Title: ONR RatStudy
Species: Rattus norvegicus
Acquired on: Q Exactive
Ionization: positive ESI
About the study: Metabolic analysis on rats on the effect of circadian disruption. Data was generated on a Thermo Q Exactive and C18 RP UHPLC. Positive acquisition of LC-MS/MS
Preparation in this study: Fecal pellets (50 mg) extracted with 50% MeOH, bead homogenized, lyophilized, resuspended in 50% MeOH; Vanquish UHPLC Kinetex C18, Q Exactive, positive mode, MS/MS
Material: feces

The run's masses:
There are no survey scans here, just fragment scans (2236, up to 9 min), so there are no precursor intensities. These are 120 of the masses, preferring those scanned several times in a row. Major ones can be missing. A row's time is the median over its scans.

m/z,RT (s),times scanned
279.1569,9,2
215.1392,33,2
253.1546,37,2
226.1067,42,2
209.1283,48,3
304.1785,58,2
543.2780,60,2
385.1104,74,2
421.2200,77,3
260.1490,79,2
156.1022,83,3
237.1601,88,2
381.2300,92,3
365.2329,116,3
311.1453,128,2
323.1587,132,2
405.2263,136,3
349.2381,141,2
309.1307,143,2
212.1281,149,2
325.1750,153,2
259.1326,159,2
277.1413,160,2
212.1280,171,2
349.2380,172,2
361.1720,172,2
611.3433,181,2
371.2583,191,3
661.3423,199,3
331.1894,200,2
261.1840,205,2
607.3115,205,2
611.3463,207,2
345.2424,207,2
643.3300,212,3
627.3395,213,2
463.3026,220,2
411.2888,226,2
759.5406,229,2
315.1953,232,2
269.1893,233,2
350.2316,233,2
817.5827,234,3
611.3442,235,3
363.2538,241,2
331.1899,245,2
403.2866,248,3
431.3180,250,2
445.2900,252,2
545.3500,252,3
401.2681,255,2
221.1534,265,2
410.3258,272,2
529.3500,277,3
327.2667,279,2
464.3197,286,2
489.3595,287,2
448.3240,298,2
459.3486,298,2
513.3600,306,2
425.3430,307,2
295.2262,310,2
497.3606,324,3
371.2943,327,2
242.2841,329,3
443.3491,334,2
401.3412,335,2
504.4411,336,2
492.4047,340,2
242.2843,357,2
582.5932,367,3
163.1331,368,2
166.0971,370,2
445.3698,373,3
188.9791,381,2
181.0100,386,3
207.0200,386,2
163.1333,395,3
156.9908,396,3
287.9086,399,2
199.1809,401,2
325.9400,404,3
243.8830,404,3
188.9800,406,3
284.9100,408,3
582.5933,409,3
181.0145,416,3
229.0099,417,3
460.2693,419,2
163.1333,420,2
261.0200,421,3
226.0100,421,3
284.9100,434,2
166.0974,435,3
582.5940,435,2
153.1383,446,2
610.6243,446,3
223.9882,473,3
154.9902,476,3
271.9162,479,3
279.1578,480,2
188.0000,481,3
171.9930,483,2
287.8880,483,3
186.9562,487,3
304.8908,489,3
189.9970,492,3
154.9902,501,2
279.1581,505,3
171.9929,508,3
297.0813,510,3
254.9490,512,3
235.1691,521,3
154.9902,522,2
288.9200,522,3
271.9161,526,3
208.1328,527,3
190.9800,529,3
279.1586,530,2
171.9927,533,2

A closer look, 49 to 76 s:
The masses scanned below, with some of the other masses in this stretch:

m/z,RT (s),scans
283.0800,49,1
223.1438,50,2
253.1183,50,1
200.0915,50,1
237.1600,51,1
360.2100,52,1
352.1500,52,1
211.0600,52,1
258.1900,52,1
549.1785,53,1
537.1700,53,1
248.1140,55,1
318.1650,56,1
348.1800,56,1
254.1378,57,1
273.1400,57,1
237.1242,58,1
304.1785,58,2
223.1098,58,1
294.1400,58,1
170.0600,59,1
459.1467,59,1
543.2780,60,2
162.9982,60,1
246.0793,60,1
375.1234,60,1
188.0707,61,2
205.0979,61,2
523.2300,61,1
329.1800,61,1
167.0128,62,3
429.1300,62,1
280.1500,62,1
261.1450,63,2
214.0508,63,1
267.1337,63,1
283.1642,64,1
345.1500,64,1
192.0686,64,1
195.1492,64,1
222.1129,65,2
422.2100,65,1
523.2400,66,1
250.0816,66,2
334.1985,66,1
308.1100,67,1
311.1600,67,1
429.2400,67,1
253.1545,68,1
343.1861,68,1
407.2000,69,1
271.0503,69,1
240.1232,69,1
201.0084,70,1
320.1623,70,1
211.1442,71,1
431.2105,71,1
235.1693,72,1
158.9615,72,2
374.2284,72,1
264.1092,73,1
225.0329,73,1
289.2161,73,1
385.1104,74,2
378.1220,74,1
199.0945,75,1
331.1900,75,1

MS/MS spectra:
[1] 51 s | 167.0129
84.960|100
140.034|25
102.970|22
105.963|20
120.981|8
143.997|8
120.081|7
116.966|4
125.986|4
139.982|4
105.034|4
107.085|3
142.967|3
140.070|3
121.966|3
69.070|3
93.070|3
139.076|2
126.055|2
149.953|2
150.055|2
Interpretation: Probably not a sample metabolite as such: calcium adduct ion, CaC5H7N2O2+. Estimated probability 0.86.

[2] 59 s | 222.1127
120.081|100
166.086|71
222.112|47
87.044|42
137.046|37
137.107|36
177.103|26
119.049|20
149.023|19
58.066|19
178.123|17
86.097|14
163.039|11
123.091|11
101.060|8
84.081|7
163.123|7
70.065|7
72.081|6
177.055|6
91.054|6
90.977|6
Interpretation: C12H15NO3, [M+H]+: c1ccccc1CC(NC(=O)CC)C(=O)O or an isomer (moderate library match).

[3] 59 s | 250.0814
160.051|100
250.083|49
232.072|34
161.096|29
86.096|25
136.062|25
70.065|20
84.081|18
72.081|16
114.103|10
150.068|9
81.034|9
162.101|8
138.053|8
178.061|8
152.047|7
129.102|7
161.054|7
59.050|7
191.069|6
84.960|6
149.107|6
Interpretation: Precursor loses H2O to 232.072. Ion C11H12N3O4+, likely [M+H]+ of C11H11N3O4; structure open. This scan alone may not settle the call. Estimated probability 0.75.

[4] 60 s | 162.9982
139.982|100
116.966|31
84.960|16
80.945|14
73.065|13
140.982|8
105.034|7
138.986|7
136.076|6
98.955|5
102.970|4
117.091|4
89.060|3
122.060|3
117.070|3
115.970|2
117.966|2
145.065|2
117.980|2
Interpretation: Reads as inorganic or metal-containing ion. Estimated probability 0.80.

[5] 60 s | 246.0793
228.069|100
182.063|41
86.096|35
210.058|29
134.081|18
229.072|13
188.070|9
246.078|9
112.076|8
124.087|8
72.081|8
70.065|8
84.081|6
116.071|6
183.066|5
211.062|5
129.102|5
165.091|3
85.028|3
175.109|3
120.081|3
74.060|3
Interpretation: Precursor loses H2O to 228.069, 2 H2O to 210.058, CH2O2 + H2O to 182.063. Assigned ions: 228.069 C10H14NO3S+, 210.058 C10H12NO2S+, 182.063 C9H12NOS+, 86.096 C5H12N+. Best ion formula, uncertain: C10H16NO4S+. Estimated probability 0.54.

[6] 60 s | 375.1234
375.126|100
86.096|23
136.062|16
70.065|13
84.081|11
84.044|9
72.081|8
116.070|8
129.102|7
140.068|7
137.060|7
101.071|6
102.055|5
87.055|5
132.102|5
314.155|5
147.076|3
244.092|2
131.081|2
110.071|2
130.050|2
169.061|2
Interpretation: Low-mass fragments fit 86.096 C5H12N+, 84.081 C5H10N+, 84.044 C4H6NO+, 72.081 C4H10N+, 70.065 C4H8N+. Possible markers: 86.096 (leucine or isoleucine immonium), 84.081 (lysine or pipecolate immonium), 84.044 (glutamate or glutamine fragment). Formula candidates: C16H19N6O3S+, score 0.14. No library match.

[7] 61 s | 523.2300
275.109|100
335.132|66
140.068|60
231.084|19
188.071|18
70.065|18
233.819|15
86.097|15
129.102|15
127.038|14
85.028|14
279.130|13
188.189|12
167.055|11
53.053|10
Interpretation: Low-mass fragments fit 86.097 C5H12N+, 85.028 C4H5O2+, 70.065 C4H8N+. Possible markers: 86.097 (leucine or isoleucine immonium), 70.065 (proline immonium). No confident formula. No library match.

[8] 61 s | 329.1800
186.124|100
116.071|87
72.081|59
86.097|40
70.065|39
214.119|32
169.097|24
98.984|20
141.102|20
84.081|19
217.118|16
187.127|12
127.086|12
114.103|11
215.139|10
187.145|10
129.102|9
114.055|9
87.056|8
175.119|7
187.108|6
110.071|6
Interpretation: Tentatively Asn-Val-Pro, CC(C)C(NC(=O)C(N)CC(N)=O)C(=O)N1CCCC1C(=O)O or a related isomer (C14H24N4O5, [M+H]+). Estimated probability 0.68.

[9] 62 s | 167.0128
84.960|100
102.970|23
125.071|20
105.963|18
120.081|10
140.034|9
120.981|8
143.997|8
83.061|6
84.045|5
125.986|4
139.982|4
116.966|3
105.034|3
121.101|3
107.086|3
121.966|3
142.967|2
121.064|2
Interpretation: Reads as inorganic or metal-containing ion. Estimated probability 0.80.

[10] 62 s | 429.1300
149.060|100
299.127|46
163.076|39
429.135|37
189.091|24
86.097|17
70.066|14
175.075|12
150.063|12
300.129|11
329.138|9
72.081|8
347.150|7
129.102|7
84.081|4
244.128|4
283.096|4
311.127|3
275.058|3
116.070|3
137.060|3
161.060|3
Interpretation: Low-mass fragments fit 86.097 C5H12N+, 72.081 C4H10N+, 70.066 C4H8N+. Possible markers: 86.097 (leucine or isoleucine immonium). Formula candidates: C21H21N2O8+, score 0.17. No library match.

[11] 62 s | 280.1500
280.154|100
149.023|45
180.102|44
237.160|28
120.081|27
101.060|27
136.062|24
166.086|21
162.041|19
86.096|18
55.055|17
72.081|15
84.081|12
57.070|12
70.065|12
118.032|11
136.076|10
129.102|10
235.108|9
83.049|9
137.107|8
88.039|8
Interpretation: Low-mass fragments fit 86.096 C5H12N+, 84.081 C5H10N+, 72.081 C4H10N+, 57.070 C4H9+, 55.055 C4H7+. Possible markers: 86.096 (leucine or isoleucine immonium), 84.081 (lysine or pipecolate immonium). No confident formula. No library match.

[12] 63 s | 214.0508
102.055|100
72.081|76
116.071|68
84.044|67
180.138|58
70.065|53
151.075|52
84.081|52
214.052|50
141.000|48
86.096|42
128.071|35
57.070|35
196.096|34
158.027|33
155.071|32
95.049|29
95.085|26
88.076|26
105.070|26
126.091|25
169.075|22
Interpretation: [M+Na]+ of C7H13NO3S, probably N-acetyl-dl-methionine, CSCCC(NC(C)=O)C(=O)O. Estimated probability 0.85. Likely class: Carboxylic acids and derivatives. Another ion of the same compound would help confirm this.

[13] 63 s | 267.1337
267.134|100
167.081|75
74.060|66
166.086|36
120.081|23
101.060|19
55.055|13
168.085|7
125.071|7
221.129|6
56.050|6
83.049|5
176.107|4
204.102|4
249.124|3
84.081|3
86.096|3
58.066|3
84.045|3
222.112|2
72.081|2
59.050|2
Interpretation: Peaks explained: 167.081 C8H11N2O2+, 166.086 C9H12NO2+, 120.081 C8H10N+, 101.060 C5H9O2+, 74.060 C3H8NO+, 55.055 C4H7+. Tentatively H-Thr-Phe-OH, CC(O)C(N)C(=O)NC(Cc1ccccc1)C(=O)O or a related isomer (C13H18N2O4, [M+H]+). Estimated probability 0.65.

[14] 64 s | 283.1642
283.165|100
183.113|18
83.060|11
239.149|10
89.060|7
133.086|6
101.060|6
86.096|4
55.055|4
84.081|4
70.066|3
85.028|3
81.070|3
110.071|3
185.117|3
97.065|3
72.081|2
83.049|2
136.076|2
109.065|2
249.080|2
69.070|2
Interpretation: Best ion formula, uncertain: C14H23N2O4+. This scan alone may not settle the call. Estimated probability 0.67.

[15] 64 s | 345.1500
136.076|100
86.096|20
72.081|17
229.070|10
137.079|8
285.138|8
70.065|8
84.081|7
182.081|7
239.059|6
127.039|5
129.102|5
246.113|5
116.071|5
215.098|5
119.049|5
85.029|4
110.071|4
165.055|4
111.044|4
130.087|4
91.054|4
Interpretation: Low-mass fragments fit 86.096 C5H12N+, 84.081 C5H10N+, 72.081 C4H10N+, 70.065 C4H8N+. Possible markers: 86.096 (leucine or isoleucine immonium). No confident formula. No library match.

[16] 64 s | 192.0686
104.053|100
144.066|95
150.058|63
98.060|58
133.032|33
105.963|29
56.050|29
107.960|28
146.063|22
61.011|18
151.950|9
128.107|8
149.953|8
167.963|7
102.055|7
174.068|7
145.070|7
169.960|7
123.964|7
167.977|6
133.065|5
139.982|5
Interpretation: Appears at about the same time as scan 12, and together they fit one molecule, C7H13NO3S, as [M+Na]+ there and [M+H]+ here. The precursor loses C2H2O (ketene) to 150.058, CH4S (methanethiol) to 144.066. C7H13NO3S, seen as [M+H]+. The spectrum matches N-acetyl-dl-methionine, CSCCC(NC(C)=O)C(=O)O (MSI level 2). Ambiguous: CCCC(=O)NC(CS)C(=O)O fits too.

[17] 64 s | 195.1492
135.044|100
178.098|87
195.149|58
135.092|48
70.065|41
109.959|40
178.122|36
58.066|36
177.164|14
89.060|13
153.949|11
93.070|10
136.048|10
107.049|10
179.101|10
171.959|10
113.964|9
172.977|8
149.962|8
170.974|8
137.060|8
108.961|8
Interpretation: Precursor loses NH3 to 178.122. Ion C11H19N2O+, likely [M+NH4]+ of C11H15NO; structure open.

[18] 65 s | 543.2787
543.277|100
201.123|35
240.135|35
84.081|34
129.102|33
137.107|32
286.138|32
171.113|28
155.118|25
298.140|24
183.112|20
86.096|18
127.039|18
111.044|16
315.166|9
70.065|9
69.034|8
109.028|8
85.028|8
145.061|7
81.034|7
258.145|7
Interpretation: Low-mass fragments fit 137.107 C8H13N2+, 111.044 C6H7O2+, 86.096 C5H12N+, 84.081 C5H10N+, 70.065 C4H8N+. Possible markers: 86.096 (leucine or isoleucine immonium), 84.081 (lysine or pipecolate immonium), 70.065 (proline immonium). No confident formula. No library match.

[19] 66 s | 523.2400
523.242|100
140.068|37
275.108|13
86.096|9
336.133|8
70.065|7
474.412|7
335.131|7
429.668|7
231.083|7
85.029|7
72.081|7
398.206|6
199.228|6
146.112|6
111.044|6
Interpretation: Low-mass fragments fit 111.044 C6H7O2+, 86.096 C5H12N+, 85.029 C4H5O2+, 72.081 C4H10N+, 70.065 C4H8N+. Possible markers: 86.096 (leucine or isoleucine immonium), 70.065 (proline immonium). No confident formula. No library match.

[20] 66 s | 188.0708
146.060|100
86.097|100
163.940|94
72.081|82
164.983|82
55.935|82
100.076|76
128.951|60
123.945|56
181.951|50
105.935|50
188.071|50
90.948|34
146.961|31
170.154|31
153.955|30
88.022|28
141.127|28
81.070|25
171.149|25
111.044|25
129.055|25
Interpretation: Precursor loses C2H2O to 146.060. Best ion formula, uncertain: C11H10NO2+. Much of the strong signal is not assigned to this ion.

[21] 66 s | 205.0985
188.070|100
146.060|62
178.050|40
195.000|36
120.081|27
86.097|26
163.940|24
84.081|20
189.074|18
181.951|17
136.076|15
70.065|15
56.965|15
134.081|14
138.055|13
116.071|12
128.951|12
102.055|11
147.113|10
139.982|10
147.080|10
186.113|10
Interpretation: Ion C11H13N2O2+, likely [M+H]+ of C11H12N2O2; structure open. This scan alone may not settle the call. Estimated probability 0.86.
Structure candidates for C11H12N2O2 [M+H]+, most likely first: Tryptophan, NC(Cc1c[nH]c2ccccc12)C(=O)O 0.21; 2-(1H-indol-3-ylmethylamino)acetic acid, O=C(O)CNCc1c[nH]c2ccccc12 0.12; not listed 0.67

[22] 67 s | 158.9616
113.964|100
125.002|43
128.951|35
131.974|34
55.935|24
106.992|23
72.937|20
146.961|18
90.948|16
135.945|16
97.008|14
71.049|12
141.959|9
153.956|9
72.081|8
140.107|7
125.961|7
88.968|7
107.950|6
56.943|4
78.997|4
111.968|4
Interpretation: Reads as salt cluster ion. Estimated probability 0.80.

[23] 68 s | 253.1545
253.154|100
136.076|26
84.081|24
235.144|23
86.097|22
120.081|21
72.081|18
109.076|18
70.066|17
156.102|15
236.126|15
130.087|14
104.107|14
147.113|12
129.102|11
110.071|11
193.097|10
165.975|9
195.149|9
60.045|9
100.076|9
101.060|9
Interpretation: Best ion formula, uncertain: C13H21N2O3+. Estimated probability 0.72.

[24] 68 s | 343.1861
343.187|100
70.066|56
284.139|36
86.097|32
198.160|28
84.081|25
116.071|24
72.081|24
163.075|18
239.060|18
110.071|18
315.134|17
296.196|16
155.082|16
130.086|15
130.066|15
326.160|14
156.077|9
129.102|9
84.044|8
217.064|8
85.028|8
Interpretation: Peaks explained: 284.139 C16H18N3O2+, 70.066 C4H8N+. The ion is C17H23N6O2+. Estimated probability 0.93.
Structure candidates for C17H22N6O2 [M+H]+, most likely first: NC(N)=NCCCC1NC(=O)C(Cc2c[nH]c3ccccc23)NC1=O 0.40; not listed 0.60

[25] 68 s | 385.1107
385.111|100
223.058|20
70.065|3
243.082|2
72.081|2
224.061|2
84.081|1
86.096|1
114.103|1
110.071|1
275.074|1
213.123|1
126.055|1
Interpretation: Precursor loses C6H10O5 to 223.058. Low-mass fragments fit 86.096 C5H12N+, 84.081 C5H10N+, 72.081 C4H10N+, 70.065 C4H8N+. No confident formula. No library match.

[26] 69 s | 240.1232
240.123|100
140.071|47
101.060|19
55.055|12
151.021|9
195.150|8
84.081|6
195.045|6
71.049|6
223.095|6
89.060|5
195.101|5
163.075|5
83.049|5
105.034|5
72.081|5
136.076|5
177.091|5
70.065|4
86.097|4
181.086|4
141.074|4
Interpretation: Best ion formula, uncertain: C12H18NO4+. Estimated probability 0.57.

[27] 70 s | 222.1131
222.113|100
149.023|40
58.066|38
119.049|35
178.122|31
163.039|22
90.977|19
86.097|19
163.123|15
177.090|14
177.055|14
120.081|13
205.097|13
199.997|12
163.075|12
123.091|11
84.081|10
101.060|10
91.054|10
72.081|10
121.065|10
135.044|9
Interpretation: Precursor loses CO2 to 178.122, C2H7N to 177.055, C3H9N to 163.039. Fragment formulas: 149.023 C8H5O3+, 119.049 C8H7O+, 58.066 C3H8N+. Best ion formula, uncertain: C12H16NO3+. Estimated probability 0.83.

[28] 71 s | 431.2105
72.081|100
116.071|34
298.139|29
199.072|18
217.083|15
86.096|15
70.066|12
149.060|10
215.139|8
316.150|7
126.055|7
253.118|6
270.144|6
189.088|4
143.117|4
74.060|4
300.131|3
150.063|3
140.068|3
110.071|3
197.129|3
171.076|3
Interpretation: Fragment formulas: 298.139 C13H20N3O5+, 217.083 C8H13N2O5+, 199.072 C8H11N2O4+, 116.071 C5H10NO2+, 86.096 C5H12N+, 72.081 C4H10N+. Ion C18H31N4O8+, likely [M+H]+ of C18H30N4O8; structure open. Estimated probability 0.95.

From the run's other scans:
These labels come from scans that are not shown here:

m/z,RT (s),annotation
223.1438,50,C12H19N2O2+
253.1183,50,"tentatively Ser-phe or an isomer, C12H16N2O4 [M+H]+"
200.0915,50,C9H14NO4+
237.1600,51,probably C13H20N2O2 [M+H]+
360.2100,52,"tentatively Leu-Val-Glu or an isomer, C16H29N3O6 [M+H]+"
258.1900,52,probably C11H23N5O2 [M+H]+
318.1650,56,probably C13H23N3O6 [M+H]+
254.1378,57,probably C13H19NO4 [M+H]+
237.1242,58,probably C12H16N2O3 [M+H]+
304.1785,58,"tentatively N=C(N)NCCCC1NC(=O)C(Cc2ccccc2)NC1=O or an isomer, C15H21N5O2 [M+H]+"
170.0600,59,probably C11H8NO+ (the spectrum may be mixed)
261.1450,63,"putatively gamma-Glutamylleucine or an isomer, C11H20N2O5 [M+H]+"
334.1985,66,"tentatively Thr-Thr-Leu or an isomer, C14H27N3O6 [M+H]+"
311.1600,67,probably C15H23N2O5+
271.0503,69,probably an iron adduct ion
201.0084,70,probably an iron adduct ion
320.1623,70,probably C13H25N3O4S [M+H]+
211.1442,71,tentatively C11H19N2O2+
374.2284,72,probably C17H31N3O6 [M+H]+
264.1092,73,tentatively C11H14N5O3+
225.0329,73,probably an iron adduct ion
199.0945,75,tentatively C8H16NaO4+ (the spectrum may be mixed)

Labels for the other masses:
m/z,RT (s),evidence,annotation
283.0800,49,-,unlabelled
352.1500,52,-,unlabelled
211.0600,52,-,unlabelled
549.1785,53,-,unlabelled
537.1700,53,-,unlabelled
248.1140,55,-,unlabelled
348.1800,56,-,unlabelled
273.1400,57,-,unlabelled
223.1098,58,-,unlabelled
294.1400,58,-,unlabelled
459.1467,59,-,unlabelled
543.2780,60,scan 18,unlabelled
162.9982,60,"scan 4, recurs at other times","probably an inorganic or metal-containing ion (perhaps background, or a peak's tail)"
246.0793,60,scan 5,tentatively C10H16NO4S+
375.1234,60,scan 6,unlabelled
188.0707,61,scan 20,tentatively C11H10NO2+ (the spectrum may be mixed)
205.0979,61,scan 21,probably C11H12N2O2 [M+H]+
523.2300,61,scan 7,unlabelled
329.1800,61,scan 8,"tentatively Asn-Val-Pro or an isomer, C14H24N4O5 [M+H]+"
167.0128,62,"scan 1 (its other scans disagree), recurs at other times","probably a calcium adduct ion (perhaps background, or a peak's tail)"
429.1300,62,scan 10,unlabelled
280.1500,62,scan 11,unlabelled
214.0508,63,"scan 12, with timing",probably [M+Na]+ of the molecule that gives 192.0686 (putatively N-acetyl-dl-methionine or an isomer)
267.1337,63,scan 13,"tentatively H-Thr-Phe-OH or an isomer, C13H18N2O4 [M+H]+"
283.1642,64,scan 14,tentatively C14H23N2O4+
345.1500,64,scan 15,unlabelled
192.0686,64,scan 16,"putatively N-acetyl-dl-methionine or an isomer, C7H13NO3S [M+H]+"
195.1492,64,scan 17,probably C11H15NO [M+NH4]+
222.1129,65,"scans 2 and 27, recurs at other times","tentatively CCC(=O)NC(Cc1ccccc1)C(=O)O or an isomer, C12H15NO3 [M+H]+ (perhaps background, or a peak's tail)"
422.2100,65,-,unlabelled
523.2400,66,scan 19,unlabelled
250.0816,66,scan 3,probably C11H11N3O4 [M+H]+
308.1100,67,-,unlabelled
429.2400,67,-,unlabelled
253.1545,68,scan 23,tentatively C13H21N2O3+
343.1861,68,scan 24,C17H23N6O2+
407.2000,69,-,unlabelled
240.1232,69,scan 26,tentatively C12H18NO4+
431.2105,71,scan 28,probably C18H30N4O8 [M+H]+
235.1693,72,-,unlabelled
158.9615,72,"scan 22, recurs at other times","probably a salt cluster ion (perhaps background, or a peak's tail)"
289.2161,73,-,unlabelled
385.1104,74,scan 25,unlabelled
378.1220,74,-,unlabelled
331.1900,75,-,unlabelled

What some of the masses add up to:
- At 64 s, 2 masses probably come from one molecule, putatively N-acetyl-dl-methionine or an isomer (C7H13NO3S): 192.0686 [M+H]+ and 214.0508 [M+Na]+.